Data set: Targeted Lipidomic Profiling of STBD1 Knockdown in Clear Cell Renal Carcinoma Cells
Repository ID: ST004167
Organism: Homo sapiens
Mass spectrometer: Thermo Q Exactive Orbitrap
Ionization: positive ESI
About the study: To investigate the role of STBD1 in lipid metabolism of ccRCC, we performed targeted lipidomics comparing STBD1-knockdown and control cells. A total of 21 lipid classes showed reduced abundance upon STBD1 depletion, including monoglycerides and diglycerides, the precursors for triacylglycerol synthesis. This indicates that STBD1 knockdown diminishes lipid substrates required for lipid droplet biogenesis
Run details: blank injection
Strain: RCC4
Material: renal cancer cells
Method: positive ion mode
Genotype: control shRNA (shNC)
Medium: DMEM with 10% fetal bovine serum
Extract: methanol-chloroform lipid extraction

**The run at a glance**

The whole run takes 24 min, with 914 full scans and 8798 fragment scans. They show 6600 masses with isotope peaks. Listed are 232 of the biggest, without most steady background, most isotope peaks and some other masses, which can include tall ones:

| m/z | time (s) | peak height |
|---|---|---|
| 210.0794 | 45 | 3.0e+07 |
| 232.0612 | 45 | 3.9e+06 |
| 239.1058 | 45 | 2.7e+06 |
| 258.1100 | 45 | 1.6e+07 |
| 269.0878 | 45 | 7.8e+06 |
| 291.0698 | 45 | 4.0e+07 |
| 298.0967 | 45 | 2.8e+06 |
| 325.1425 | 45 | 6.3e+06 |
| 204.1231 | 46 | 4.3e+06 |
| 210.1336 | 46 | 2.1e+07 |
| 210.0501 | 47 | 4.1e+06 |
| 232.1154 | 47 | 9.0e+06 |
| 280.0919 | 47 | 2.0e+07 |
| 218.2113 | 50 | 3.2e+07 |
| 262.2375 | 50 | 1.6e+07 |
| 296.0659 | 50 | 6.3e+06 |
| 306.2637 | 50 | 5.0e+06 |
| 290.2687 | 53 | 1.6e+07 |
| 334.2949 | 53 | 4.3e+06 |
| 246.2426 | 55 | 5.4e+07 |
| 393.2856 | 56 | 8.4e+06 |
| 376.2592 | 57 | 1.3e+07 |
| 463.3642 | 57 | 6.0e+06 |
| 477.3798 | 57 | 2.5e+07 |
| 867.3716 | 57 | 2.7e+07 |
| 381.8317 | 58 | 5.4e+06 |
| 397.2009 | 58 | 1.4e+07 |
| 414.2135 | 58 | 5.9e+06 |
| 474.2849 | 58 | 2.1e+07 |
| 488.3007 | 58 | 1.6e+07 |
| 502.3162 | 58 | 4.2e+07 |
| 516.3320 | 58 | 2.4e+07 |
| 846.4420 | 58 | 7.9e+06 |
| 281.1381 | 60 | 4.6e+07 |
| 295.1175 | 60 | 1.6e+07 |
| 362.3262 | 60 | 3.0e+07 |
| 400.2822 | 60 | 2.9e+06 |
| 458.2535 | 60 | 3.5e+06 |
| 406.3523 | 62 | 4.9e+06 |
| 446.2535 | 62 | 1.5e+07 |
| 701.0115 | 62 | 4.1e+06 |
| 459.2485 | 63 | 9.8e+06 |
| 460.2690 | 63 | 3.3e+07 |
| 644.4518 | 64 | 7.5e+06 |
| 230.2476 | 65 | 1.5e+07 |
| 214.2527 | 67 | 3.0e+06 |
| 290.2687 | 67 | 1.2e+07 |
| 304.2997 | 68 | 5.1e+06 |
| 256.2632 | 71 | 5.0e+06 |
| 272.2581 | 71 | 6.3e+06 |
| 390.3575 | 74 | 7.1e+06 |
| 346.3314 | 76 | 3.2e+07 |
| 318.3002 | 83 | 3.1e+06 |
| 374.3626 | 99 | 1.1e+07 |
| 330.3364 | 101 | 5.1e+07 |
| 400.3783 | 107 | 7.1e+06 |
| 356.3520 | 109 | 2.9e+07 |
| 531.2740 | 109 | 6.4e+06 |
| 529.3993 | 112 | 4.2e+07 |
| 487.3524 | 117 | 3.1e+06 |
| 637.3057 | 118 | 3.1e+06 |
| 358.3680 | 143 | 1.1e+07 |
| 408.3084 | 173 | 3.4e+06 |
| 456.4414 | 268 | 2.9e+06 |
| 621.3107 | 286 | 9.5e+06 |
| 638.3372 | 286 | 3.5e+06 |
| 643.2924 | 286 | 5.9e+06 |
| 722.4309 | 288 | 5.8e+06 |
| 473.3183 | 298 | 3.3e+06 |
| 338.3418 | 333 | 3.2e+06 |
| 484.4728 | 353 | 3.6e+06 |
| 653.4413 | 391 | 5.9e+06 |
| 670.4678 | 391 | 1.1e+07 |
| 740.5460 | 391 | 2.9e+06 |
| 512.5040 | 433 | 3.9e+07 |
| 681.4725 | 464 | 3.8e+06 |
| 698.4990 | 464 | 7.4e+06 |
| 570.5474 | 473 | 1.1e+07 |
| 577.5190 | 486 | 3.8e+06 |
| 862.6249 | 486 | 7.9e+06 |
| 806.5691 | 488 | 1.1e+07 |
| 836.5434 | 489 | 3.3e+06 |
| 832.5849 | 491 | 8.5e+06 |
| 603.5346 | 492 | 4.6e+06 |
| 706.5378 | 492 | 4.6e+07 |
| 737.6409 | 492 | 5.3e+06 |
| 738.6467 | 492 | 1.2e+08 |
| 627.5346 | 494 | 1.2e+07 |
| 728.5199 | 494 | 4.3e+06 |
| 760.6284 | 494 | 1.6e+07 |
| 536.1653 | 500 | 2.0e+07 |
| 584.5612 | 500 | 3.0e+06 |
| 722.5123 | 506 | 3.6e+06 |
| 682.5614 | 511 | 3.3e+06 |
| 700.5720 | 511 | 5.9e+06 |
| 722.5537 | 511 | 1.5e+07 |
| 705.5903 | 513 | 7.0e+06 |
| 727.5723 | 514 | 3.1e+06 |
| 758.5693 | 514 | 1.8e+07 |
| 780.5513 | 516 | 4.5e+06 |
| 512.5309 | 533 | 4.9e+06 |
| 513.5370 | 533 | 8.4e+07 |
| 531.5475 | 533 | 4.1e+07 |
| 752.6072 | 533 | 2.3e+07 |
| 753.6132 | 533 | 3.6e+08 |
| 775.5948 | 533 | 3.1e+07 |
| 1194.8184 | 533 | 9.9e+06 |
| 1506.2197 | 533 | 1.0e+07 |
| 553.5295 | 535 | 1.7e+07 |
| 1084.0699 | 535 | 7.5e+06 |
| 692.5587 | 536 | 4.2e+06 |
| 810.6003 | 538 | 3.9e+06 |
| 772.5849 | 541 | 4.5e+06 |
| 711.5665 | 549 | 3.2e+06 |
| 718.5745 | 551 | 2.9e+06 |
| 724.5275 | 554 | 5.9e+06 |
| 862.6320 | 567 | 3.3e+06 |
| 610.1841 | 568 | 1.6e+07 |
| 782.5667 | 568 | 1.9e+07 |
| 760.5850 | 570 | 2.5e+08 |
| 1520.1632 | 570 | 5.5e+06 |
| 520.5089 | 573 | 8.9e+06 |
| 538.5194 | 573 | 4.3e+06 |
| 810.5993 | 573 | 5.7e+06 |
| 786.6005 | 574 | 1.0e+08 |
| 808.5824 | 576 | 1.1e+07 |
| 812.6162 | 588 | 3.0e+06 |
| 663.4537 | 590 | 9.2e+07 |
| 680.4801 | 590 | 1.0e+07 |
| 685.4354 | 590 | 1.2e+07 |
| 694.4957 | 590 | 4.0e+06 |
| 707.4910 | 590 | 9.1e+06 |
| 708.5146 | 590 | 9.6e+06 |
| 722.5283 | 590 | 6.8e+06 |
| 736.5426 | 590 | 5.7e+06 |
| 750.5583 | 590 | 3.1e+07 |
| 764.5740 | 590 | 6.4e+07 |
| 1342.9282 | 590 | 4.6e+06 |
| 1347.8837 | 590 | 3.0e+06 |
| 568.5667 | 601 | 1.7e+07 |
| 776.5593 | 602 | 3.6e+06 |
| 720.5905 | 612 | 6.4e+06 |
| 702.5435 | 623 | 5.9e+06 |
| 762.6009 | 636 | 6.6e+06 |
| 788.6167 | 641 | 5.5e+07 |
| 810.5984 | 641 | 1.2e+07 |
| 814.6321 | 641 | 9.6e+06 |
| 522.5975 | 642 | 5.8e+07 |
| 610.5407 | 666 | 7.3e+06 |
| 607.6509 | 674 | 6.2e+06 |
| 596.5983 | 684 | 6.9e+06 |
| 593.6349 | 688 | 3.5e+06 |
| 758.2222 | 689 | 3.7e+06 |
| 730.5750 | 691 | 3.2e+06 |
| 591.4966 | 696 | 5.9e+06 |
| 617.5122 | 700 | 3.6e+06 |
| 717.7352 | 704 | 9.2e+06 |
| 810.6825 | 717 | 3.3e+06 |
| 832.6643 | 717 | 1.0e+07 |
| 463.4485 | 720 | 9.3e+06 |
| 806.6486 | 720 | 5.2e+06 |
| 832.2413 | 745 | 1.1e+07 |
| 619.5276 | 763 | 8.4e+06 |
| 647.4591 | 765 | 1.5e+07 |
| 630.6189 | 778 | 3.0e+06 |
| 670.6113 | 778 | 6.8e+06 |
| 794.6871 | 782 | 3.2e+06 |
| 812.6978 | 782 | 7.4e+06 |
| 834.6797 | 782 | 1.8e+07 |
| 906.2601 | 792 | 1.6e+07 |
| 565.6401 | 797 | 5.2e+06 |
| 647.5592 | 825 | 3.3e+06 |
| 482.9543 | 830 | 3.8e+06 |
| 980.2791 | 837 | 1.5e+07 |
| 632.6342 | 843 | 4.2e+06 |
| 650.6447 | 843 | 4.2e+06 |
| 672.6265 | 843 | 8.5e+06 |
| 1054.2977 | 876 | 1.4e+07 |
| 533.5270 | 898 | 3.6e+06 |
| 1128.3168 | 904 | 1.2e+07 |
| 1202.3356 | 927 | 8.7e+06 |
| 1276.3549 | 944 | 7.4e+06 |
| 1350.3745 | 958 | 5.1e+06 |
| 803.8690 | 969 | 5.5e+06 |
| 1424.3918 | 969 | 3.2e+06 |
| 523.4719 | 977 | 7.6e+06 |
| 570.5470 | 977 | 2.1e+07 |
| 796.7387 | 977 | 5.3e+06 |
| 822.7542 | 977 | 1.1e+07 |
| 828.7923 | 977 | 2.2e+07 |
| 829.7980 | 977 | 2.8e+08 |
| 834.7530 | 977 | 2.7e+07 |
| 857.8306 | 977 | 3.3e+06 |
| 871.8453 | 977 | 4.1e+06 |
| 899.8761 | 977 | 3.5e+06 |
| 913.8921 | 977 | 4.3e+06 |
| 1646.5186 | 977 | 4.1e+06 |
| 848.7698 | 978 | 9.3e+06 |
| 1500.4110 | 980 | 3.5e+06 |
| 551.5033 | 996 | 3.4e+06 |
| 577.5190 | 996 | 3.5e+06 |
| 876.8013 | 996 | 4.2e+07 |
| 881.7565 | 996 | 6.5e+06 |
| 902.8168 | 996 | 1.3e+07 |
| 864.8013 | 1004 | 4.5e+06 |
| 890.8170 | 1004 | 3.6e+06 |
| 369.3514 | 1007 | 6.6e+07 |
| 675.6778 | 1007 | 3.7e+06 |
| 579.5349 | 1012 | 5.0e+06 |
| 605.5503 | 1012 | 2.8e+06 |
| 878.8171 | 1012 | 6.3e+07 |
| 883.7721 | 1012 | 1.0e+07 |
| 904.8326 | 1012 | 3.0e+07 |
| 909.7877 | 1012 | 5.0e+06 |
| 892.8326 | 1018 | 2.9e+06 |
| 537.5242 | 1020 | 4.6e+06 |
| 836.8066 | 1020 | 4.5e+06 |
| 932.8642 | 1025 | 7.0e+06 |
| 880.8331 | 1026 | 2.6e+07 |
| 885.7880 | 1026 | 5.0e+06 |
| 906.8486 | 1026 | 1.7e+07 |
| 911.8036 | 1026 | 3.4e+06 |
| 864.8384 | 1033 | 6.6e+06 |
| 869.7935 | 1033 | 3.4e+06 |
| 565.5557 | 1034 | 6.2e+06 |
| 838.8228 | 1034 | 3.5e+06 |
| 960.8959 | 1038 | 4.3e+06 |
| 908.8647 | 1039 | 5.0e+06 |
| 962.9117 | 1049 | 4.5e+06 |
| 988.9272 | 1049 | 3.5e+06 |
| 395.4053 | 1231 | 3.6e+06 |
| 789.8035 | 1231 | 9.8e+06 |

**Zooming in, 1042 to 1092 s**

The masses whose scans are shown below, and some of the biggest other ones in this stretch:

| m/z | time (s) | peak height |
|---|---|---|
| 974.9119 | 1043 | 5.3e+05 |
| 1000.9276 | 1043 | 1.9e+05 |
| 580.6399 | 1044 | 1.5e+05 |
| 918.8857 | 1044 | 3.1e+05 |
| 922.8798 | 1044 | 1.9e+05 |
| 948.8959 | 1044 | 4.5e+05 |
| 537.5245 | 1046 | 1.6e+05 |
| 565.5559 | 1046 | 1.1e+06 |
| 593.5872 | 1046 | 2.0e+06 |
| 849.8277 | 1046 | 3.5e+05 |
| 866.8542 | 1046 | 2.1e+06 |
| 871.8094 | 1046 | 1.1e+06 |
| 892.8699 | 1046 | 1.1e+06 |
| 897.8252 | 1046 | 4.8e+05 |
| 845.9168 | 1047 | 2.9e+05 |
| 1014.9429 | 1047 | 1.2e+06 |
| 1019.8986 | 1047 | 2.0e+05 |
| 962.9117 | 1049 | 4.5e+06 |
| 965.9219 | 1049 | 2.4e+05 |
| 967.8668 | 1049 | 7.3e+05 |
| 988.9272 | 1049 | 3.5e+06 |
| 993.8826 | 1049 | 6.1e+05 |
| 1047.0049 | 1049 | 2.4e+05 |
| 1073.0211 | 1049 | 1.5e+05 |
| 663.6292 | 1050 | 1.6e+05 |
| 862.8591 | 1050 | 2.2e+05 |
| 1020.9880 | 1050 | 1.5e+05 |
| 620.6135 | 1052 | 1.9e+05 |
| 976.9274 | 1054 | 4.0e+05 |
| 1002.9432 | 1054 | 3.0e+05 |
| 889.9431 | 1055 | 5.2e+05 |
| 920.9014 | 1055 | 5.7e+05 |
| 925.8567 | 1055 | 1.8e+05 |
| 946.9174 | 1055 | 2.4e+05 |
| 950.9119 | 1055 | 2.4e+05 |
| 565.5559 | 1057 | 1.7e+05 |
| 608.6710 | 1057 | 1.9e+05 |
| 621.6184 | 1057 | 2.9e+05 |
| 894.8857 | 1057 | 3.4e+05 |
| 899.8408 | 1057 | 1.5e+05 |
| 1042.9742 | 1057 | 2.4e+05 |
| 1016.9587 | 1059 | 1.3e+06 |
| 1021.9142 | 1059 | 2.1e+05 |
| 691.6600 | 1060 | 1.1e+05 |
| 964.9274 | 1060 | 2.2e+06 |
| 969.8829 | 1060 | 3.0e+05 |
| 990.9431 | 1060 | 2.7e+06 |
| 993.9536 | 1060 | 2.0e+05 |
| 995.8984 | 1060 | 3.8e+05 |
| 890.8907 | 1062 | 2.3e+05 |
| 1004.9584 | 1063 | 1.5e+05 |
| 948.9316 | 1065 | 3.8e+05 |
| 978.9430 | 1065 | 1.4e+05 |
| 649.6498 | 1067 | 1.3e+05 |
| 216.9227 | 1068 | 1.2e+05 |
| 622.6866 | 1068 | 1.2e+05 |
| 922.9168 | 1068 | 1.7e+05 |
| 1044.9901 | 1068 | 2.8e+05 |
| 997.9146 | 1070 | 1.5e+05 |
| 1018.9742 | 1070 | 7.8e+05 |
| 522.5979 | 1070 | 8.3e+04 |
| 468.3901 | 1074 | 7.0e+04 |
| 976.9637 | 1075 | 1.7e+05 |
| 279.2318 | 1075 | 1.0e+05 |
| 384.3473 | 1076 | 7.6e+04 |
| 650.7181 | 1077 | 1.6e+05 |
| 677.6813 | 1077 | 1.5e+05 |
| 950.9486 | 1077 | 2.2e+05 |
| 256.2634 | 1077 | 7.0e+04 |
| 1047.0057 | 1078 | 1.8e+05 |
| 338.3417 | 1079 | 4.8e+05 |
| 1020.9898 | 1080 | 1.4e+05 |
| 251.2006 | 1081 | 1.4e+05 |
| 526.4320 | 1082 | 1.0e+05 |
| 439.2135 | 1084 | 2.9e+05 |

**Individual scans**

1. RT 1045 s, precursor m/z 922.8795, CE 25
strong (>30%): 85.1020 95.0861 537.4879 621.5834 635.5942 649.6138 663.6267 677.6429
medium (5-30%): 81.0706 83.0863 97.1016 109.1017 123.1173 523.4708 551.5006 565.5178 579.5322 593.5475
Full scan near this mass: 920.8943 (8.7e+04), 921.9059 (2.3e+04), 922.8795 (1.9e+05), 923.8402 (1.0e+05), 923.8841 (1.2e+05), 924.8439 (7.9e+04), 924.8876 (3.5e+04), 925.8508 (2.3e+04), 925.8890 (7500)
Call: Ion C58H116NO6+, likely [M+NH4]+ of C58H112O6; structure open. (p = 0.99). Likely class: Glycerolipids.
Fragment ions:
81.0706 = C6H9+
83.0863 = C6H11+
85.1020 = C6H13+
95.0861 = C7H11+
97.1016 = C7H13+
109.1017 = C8H13+
123.1173 = C9H15+
621.5834 = C40H77O4+
649.6138 = C42H81O4+

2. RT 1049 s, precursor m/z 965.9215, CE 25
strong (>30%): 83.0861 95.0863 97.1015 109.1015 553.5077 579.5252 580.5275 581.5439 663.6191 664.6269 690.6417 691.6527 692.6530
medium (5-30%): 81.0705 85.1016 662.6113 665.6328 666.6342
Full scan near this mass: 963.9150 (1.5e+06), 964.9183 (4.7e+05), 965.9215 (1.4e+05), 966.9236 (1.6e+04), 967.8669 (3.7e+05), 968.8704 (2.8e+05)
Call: The ion is C60H121N2O6+. Another ion of the same compound would help confirm this. (p = 0.97).
Fragment ions:
81.0705 = C6H9+
83.0861 = C6H11+
85.1016 = C6H13+
95.0863 = C7H11+
97.1015 = C7H13+
109.1015 = C8H13+
664.6269 = C42H82NO4+

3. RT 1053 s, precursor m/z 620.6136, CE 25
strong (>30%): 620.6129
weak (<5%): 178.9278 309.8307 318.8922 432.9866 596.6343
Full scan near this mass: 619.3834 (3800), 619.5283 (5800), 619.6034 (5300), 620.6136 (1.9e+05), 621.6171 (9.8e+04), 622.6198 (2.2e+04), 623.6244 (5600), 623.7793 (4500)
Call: Reads as inorganic or metal-containing ion. (p = 0.65)

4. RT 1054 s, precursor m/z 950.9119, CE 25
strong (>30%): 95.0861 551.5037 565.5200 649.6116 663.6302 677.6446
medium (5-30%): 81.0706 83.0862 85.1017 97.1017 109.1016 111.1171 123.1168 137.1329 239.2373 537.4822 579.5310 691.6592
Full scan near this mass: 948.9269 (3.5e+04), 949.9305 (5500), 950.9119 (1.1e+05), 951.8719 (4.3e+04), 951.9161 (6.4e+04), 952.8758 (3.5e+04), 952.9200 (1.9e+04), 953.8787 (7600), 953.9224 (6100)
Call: [M+NH4]+ of TG 57:0, C60H116O6 (rule-based lipid annotation). Only the total of carbons and double bonds is known.
Fragment ions:
81.0706 = C6H9+
83.0862 = C6H11+
85.1017 = C6H13+
95.0861 = C7H11+
97.1017 = C7H13+
109.1016 = C8H13+
111.1171 = C8H15+
123.1168 = C9H15+
137.1329 = C10H17+
239.2373 = C16H31O+
565.5200 = C36H69O4+
663.6302 = C43H83O4+

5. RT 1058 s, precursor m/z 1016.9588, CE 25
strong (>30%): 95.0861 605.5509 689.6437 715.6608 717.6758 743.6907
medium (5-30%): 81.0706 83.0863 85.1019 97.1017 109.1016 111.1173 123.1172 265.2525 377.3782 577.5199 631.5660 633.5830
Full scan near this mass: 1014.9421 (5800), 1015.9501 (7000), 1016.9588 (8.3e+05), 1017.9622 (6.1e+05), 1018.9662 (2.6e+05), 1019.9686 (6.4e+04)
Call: triacylglycerol; TG 62:2; C65H122O6; [M+NH4]+.
Fragment ions:
81.0706 = C6H9+
83.0863 = C6H11+
85.1019 = C6H13+
95.0861 = C7H11+
97.1017 = C7H13+
109.1016 = C8H13+
111.1173 = C8H15+
123.1172 = C9H15+
577.5199 = C37H69O4+
633.5830 = C41H77O4+
715.6608 = C47H87O4+

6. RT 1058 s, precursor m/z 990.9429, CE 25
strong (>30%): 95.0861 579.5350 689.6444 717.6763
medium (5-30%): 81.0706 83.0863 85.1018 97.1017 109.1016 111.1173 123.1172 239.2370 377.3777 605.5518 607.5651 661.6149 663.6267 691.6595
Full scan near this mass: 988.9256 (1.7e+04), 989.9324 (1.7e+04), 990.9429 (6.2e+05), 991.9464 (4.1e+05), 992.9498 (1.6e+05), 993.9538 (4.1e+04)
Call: [M+NH4]+ of TG 60:1, C63H120O6 (rule-based lipid annotation). Only the total of carbons and double bonds is known.
Fragment ions:
81.0706 = C6H9+
83.0863 = C6H11+
85.1018 = C6H13+
95.0861 = C7H11+
97.1017 = C7H13+
109.1016 = C8H13+
111.1173 = C8H15+
123.1172 = C9H15+
605.5518 = C39H73O4+
661.6149 = C43H81O4+

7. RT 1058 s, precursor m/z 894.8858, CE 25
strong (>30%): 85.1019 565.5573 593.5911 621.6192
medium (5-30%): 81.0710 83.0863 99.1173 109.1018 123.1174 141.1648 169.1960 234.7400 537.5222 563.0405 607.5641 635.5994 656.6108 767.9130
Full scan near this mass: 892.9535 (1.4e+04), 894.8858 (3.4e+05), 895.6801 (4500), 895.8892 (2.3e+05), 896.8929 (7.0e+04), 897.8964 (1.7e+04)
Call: Ion formula probably C57H116NO5+.
Fragment ions:
81.0710 = C6H9+
83.0863 = C6H11+
85.1019 = C6H13+
99.1173 = C7H15+
109.1018 = C8H13+
123.1174 = C9H15+
141.1648 = C10H21+
169.1960 = C12H25+
565.5573 = C37H73O3+
593.5911 = C39H77O3+
621.6192 = C41H81O3+

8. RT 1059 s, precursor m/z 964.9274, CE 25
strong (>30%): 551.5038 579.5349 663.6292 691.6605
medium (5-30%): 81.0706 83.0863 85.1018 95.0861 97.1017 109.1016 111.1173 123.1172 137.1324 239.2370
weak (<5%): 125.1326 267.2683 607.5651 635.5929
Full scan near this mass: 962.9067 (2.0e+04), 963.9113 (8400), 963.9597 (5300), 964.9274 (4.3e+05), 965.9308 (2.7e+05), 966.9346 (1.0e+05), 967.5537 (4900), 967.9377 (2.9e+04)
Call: triacylglycerol; TG 58:0; C61H118O6; [M+NH4]+.
Fragment ions:
81.0706 = C6H9+
83.0863 = C6H11+
85.1018 = C6H13+
95.0861 = C7H11+
97.1017 = C7H13+
109.1016 = C8H13+
111.1173 = C8H15+
123.1172 = C9H15+
137.1324 = C10H17+

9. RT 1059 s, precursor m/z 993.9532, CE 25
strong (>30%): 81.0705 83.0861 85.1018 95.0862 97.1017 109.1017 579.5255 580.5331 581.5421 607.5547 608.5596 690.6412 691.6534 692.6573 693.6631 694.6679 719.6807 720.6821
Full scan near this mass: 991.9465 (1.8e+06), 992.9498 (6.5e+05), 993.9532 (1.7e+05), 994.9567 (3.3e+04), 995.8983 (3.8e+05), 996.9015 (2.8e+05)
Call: The ion is C62H125N2O6+. Another ion of the same compound would help confirm this. (p = 0.95).
Fragment ions:
81.0705 = C6H9+
83.0861 = C6H11+
85.1018 = C6H13+
95.0862 = C7H11+
97.1017 = C7H13+
109.1017 = C8H13+
580.5331 = C36H70NO4+
692.6573 = C44H86NO4+

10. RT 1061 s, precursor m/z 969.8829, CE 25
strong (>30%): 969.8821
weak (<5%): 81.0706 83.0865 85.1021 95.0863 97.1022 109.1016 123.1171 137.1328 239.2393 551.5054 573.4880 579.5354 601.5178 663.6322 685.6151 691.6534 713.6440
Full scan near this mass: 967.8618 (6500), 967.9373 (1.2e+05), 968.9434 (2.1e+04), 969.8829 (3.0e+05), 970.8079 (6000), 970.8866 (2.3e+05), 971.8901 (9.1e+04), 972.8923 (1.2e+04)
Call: Comes out with scan 8, and together they fit one molecule, C61H118O6, as [M+NH4]+ there and [M+Na]+ here. So this ion is probably C61H118NaO6+.
Fragment ions:
81.0706 = C6H9+
83.0865 = C6H11+
85.1021 = C6H13+
95.0863 = C7H11+
97.1022 = C7H13+
109.1016 = C8H13+
123.1171 = C9H15+
137.1328 = C10H17+
573.4880 = C35H66NaO4+
601.5178 = C37H70NaO4+
663.6322 = C43H83O4+
685.6151 = C43H82NaO4+
713.6440 = C45H86NaO4+
969.8821 = C61H118NaO6+ (precursor)

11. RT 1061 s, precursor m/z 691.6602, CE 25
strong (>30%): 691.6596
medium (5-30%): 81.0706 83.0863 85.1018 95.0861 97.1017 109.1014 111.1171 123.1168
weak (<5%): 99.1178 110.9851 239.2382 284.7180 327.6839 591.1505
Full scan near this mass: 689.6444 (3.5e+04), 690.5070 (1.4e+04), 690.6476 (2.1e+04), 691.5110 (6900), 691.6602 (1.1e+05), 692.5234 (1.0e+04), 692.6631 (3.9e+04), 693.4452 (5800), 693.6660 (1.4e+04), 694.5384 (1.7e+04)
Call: Formula only (level 4): ion C45H87O4+; adduct uncertain.
Fragment ions:
81.0706 = C6H9+
83.0863 = C6H11+
85.1018 = C6H13+
95.0861 = C7H11+
97.1017 = C7H13+
99.1178 = C7H15+
109.1014 = C8H13+
111.1171 = C8H15+
123.1168 = C9H15+
239.2382 = C16H31O+
691.6596 = C45H87O4+ (precursor)

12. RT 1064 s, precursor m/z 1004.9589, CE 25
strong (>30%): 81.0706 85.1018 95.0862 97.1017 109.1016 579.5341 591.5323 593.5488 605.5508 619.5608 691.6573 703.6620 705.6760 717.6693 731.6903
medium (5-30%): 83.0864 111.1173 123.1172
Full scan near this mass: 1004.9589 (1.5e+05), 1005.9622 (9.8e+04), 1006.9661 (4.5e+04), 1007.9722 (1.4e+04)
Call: [M+NH4]+ of TG 61:1, C64H122O6 (rule-based lipid annotation).
Fragment ions:
81.0706 = C6H9+
83.0864 = C6H11+
85.1018 = C6H13+
95.0862 = C7H11+
97.1017 = C7H13+
109.1016 = C8H13+
111.1173 = C8H15+
123.1172 = C9H15+
703.6620 = C46H87O4+

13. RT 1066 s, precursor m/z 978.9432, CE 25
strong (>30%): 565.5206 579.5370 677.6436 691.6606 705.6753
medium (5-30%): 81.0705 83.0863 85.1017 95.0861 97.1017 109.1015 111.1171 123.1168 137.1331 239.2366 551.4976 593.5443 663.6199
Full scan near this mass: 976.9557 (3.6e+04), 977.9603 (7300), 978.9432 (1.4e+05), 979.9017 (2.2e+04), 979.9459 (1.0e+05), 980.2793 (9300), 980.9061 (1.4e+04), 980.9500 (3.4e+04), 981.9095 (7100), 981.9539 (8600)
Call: Lipid: TG 59:0 (C62H120O6, [M+NH4]+).
Fragment ions:
81.0705 = C6H9+
83.0863 = C6H11+
85.1017 = C6H13+
95.0861 = C7H11+
97.1017 = C7H13+
109.1015 = C8H13+
111.1171 = C8H15+
123.1168 = C9H15+
137.1331 = C10H17+
565.5206 = C36H69O4+
579.5370 = C37H71O4+

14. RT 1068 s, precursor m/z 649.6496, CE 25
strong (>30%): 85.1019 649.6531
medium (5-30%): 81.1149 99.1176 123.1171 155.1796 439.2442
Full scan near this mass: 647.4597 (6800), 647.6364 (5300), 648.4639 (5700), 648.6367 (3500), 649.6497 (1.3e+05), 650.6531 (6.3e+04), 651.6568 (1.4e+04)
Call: Formula only (level 4): ion C43H85O3+; adduct uncertain.
Fragment ions:
85.1019 = C6H13+
99.1176 = C7H15+
123.1171 = C9H15+
155.1796 = C11H23+
649.6531 = C43H85O3+ (precursor)

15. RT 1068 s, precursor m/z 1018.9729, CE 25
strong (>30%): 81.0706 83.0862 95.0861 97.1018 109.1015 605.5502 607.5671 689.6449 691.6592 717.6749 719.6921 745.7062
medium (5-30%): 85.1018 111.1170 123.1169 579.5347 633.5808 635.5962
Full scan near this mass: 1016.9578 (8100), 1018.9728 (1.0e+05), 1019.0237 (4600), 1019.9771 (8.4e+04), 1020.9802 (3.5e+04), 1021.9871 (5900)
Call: [M+NH4]+ of TG 62:1, C65H124O6 (rule-based lipid annotation).
Fragment ions:
81.0706 = C6H9+
83.0862 = C6H11+
85.1018 = C6H13+
95.0861 = C7H11+
97.1018 = C7H13+
109.1015 = C8H13+
111.1170 = C8H15+
123.1169 = C9H15+
607.5671 = C39H75O4+
719.6921 = C47H91O4+

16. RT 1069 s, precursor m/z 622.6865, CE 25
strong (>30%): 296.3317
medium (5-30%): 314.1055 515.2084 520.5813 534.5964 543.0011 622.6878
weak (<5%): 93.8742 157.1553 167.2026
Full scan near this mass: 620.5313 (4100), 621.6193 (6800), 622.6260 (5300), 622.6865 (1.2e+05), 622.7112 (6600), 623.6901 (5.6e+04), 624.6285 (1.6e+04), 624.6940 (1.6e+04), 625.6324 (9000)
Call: Candidate ion formulas, none certain: C42H88NO+, score 0.65.

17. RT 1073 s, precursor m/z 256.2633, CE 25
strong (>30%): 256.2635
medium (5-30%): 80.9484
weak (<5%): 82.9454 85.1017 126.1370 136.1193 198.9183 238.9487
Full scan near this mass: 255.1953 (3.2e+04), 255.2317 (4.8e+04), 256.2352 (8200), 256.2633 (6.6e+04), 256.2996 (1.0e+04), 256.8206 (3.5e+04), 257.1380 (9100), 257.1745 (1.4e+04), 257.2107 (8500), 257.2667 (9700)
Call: Ion formula probably C16H34NO+.

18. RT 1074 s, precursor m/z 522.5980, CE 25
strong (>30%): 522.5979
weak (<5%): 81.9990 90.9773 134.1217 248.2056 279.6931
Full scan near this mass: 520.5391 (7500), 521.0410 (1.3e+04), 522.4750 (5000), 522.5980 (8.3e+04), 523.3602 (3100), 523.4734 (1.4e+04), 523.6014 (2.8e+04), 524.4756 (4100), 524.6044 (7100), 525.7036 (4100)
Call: Ion formula probably C36H76N+.

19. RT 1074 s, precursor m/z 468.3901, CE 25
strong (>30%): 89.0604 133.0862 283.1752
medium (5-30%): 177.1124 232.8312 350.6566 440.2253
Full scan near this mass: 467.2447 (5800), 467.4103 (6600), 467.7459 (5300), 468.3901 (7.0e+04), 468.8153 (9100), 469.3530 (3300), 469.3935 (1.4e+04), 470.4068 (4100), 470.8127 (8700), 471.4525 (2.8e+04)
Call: Ion C24H54NO7+, likely [M+NH4]+ of C24H50O7; structure open. (p = 0.87). Likely class: Organooxygen compounds.
Chance of each structure for C24H50O7 [M+NH4]+:
Hexaethylene glycol monododecyl ether, CCCCCCCCCCCCOCCOCCOCCOCCOCCOCCO: 15%
CCCCCCCCCCC(C)OCCOCCOCCOCCOCCOCCO (in silico): 5%
CCCCCCCC(CCCC)OCCOCCOCCOCCOCCOCCO: 4%
other: 76%

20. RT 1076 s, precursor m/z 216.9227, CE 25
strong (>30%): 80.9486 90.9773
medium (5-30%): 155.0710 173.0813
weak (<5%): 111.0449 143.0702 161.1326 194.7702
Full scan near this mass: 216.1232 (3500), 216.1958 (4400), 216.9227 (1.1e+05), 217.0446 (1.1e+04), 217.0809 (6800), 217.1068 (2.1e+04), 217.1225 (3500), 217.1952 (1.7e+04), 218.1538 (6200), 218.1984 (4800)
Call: Likely salt cluster ion: C2H2O4ClNa4+. (p = 0.97)

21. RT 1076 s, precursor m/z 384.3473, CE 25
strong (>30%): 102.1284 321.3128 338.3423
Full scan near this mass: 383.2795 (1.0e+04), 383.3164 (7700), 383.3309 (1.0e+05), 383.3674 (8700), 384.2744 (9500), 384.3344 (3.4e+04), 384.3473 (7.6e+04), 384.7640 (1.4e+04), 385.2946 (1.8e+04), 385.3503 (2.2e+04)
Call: The ion is C23H46NO3+. (p = 0.98).
Fragment ions:
102.1284 = C6H16N+
338.3423 = C22H44NO+ loss of CH2O2

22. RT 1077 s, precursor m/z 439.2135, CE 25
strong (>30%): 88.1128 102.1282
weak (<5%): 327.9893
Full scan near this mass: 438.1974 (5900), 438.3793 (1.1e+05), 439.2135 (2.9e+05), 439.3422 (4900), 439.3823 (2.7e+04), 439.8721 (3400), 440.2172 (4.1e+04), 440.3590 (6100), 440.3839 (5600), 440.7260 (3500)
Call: Small ions: 102.1282 C6H16N+, 88.1128 C5H14N+.

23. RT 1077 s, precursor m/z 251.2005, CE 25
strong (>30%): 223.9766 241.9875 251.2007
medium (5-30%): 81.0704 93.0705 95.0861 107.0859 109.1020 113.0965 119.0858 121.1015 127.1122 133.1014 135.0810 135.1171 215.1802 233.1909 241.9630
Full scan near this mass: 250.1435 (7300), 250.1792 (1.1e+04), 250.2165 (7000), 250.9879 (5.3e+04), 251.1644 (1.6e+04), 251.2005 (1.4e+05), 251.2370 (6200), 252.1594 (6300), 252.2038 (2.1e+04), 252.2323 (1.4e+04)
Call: The ion is C16H27O2+.

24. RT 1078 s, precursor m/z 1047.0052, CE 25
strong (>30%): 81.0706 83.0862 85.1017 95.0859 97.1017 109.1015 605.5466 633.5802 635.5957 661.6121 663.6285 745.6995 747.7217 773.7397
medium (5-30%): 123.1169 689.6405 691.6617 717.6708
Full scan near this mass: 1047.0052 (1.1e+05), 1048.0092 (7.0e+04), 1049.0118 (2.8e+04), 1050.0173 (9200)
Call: The ion is C67H132NO6+. (p = 0.92). Likely class: Glycerolipids.
Fragment ions:
81.0706 = C6H9+
83.0862 = C6H11+
85.1017 = C6H13+
95.0859 = C7H11+
97.1017 = C7H13+
109.1015 = C8H13+
123.1169 = C9H15+
691.6617 = C45H87O4+
745.6995 = C48H91NO4+•
773.7397 = C51H97O4+

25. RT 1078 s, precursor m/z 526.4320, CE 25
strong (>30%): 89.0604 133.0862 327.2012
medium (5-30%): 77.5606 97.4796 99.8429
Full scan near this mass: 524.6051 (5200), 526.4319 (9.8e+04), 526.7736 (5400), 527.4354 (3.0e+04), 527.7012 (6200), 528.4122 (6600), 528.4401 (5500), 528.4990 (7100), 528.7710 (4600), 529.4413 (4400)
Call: Ion C27H60NO8+, likely [M+NH4]+ of C27H56O8; structure open. (p = 0.98) Likely class: Organooxygen compounds.

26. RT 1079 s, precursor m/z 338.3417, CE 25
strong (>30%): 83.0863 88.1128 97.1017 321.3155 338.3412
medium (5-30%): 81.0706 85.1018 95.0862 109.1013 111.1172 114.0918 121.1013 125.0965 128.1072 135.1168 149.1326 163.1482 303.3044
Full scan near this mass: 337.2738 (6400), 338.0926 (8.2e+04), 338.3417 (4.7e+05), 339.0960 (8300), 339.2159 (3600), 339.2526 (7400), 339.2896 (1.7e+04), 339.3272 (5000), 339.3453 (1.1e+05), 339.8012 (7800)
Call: Precursor loses NH3 to 321.3155. Small ions: 128.1072 C7H14NO+, 125.0965 C8H13O+, 121.1013 C9H13+, 114.0918 C6H12NO+, 111.1172 C8H15+, 109.1013 C8H13+, 97.1017 C7H13+, 95.0862 C7H11+, 88.1128 C5H14N+, 85.1018 C6H13+, 83.0863 C6H11+, 81.0706 C6H9+.

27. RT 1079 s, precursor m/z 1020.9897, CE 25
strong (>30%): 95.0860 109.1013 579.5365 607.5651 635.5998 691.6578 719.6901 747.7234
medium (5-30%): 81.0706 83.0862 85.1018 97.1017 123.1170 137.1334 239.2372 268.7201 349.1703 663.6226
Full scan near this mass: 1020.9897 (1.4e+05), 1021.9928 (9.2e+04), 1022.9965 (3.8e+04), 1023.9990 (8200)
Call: Level 3: TG 62:0 | C65H126O6 | [M+NH4]+. Sum composition; the individual chains are not resolved.
Fragment ions:
81.0706 = C6H9+
83.0862 = C6H11+
85.1018 = C6H13+
95.0860 = C7H11+
97.1017 = C7H13+
109.1013 = C8H13+
123.1170 = C9H15+
137.1334 = C10H17+
239.2372 = C16H31O+
579.5365 = C37H71O4+
635.5998 = C41H79O4+
747.7234 = C49H95O4+

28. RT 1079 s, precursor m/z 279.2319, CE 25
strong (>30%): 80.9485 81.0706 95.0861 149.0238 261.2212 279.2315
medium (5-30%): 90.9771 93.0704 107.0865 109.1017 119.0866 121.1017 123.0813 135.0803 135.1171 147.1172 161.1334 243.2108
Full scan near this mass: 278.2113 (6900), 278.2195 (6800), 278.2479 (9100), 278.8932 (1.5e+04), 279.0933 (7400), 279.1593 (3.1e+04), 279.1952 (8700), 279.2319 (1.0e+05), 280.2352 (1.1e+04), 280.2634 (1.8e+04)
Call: Precursor loses 2 H2O to 243.2108. Small ions: 161.1334 C12H17+, 147.1172 C11H15+, 135.1171 C10H15+, 123.0813 C8H11O+, 121.1017 C9H13+, 119.0866 C9H11+, 109.1017 C8H13+, 107.0865 C8H11+, 95.0861 C7H11+, 93.0704 C7H9+, 81.0706 C6H9+.

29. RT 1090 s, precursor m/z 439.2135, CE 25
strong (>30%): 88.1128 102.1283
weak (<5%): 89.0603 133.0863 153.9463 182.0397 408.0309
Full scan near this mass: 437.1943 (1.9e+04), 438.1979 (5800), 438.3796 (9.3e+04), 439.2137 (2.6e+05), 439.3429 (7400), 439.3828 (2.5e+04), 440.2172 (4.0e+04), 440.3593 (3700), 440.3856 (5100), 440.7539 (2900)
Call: Small ions: 102.1283 C6H16N+, 88.1128 C5H14N+.

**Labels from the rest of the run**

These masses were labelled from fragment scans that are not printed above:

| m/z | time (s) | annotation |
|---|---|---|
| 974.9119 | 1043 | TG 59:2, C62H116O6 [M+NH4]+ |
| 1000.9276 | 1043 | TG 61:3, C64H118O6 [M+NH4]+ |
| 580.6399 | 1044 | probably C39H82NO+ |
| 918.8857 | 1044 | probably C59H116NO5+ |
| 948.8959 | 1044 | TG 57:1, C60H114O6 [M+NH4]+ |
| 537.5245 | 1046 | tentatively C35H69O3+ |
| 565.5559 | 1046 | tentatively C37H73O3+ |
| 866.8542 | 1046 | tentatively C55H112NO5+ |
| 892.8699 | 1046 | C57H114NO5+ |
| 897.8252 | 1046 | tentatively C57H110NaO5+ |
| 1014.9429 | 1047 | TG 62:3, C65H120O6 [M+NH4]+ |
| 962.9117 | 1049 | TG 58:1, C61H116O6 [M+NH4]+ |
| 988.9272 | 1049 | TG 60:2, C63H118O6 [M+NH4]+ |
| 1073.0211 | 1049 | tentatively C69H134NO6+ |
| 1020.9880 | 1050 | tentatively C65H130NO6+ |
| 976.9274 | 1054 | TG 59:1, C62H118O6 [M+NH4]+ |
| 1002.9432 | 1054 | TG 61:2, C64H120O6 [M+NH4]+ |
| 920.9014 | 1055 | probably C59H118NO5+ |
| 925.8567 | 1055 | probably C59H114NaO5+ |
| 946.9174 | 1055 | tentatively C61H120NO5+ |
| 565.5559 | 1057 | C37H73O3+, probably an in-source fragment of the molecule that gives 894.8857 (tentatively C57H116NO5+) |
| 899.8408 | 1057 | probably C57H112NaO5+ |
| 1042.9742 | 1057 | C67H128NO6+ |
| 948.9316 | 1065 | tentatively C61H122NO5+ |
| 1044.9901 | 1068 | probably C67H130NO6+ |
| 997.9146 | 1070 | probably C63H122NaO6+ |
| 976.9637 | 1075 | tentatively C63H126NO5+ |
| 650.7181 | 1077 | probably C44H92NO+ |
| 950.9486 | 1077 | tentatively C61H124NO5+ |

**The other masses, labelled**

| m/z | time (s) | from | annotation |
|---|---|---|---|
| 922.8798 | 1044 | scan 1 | probably C58H112O6 [M+NH4]+ |
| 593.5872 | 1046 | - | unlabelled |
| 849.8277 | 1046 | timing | probably [M+H]+ of the molecule that gives 866.8542 (tentatively C55H108O5) |
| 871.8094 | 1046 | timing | probably [M+Na]+ of the molecule that gives 866.8542 (tentatively C55H108O5) |
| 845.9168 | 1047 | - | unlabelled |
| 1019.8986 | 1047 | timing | probably [M+Na]+ of the molecule that gives 1014.9429 (TG 62:3) |
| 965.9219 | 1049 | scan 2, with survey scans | probably an isotope peak of 962.9117, and not the ion that its scan alone suggests |
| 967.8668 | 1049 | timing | probably [M+Na]+ of the molecule that gives 962.9117 (TG 58:1) |
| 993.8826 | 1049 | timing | probably [M+Na]+ of the molecule that gives 988.9272 (TG 60:2) |
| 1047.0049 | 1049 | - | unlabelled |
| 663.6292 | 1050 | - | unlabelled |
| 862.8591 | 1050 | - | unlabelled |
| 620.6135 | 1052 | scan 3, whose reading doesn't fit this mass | unlabelled |
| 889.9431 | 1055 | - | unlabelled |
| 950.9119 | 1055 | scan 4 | TG 57:0, C60H116O6 [M+NH4]+ |
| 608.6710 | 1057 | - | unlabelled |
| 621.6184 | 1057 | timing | probably an in-source fragment of the molecule that gives 894.8857 (tentatively C57H116NO5+) |
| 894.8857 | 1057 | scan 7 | tentatively C57H116NO5+ |
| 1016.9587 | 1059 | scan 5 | TG 62:2, C65H122O6 [M+NH4]+ |
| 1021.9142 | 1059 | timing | probably [M+Na]+ of the molecule that gives 1016.9587 (TG 62:2) |
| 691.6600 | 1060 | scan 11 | C45H87O4+ |
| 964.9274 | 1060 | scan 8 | TG 58:0, C61H118O6 [M+NH4]+ |
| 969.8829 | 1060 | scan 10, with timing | probably [M+Na]+ of the molecule that gives 964.9274 (TG 58:0) |
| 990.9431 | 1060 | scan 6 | TG 60:1, C63H120O6 [M+NH4]+ |
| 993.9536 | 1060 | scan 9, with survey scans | probably an isotope peak of 990.9431, and not the ion that its scan alone suggests |
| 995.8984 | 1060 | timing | probably [M+Na]+ of the molecule that gives 990.9431 (TG 60:1) |
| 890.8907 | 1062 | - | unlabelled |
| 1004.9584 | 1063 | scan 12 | TG 61:1, C64H122O6 [M+NH4]+ |
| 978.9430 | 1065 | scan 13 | TG 59:0, C62H120O6 [M+NH4]+ |
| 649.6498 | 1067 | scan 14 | C43H85O3+ |
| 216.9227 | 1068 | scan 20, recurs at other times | probably a salt cluster ion (perhaps background, or a peak's tail) |
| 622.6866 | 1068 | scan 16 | unlabelled |
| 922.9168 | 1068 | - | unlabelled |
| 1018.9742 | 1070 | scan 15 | TG 62:1, C65H124O6 [M+NH4]+ |
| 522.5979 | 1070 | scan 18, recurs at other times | tentatively C36H76N+ (perhaps background, or a peak's tail) |
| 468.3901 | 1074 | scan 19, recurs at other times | probably C24H50O7 [M+NH4]+ (perhaps background, or a peak's tail) |
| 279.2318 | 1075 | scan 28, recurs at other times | unlabelled (perhaps background, or a peak's tail) |
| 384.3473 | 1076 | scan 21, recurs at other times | C23H46NO3+ (perhaps background, or a peak's tail) |
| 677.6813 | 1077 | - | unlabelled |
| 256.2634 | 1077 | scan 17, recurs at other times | tentatively C16H34NO+ (perhaps background, or a peak's tail) |
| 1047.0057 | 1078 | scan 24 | C67H132NO6+ |
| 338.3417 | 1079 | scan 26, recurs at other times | unlabelled (perhaps background, or a peak's tail) |
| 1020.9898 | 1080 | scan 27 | TG 62:0, C65H126O6 [M+NH4]+ |
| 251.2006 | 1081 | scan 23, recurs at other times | probably C16H27O2+ (perhaps background, or a peak's tail) |
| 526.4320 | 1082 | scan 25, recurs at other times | probably C27H56O8 [M+NH4]+ (perhaps background, or a peak's tail) |
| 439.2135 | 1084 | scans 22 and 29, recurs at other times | unlabelled (perhaps background, or a peak's tail) |

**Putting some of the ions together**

- At 1046 s, 3 masses probably come from one molecule, C55H108O5: 866.8542 [M+NH4]+, 849.8277 [M+H]+ and 871.8094 [M+Na]+.
- At 1047 s, 2 masses probably come from one molecule, TG 62:3 (C65H120O6): 1014.9429 [M+NH4]+ and 1019.8986 [M+Na]+.
- At 1049 s, 2 masses probably come from one molecule, TG 58:1 (C61H116O6): 962.9117 [M+NH4]+ and 967.8668 [M+Na]+.
- At 1049 s, 2 masses probably come from one molecule, TG 60:2 (C63H118O6): 988.9272 [M+NH4]+ and 993.8826 [M+Na]+.
- At 1059 s, 2 masses probably come from one molecule, TG 62:2 (C65H122O6): 1016.9587 [M+NH4]+ and 1021.9142 [M+Na]+.
- At 1060 s, 2 masses probably come from one molecule, TG 60:1 (C63H120O6): 990.9431 [M+NH4]+ and 995.8984 [M+Na]+.
- At 1060 s, 2 masses probably come from one molecule, TG 58:0 (C61H118O6): 964.9274 [M+NH4]+ and 969.8829 [M+Na]+.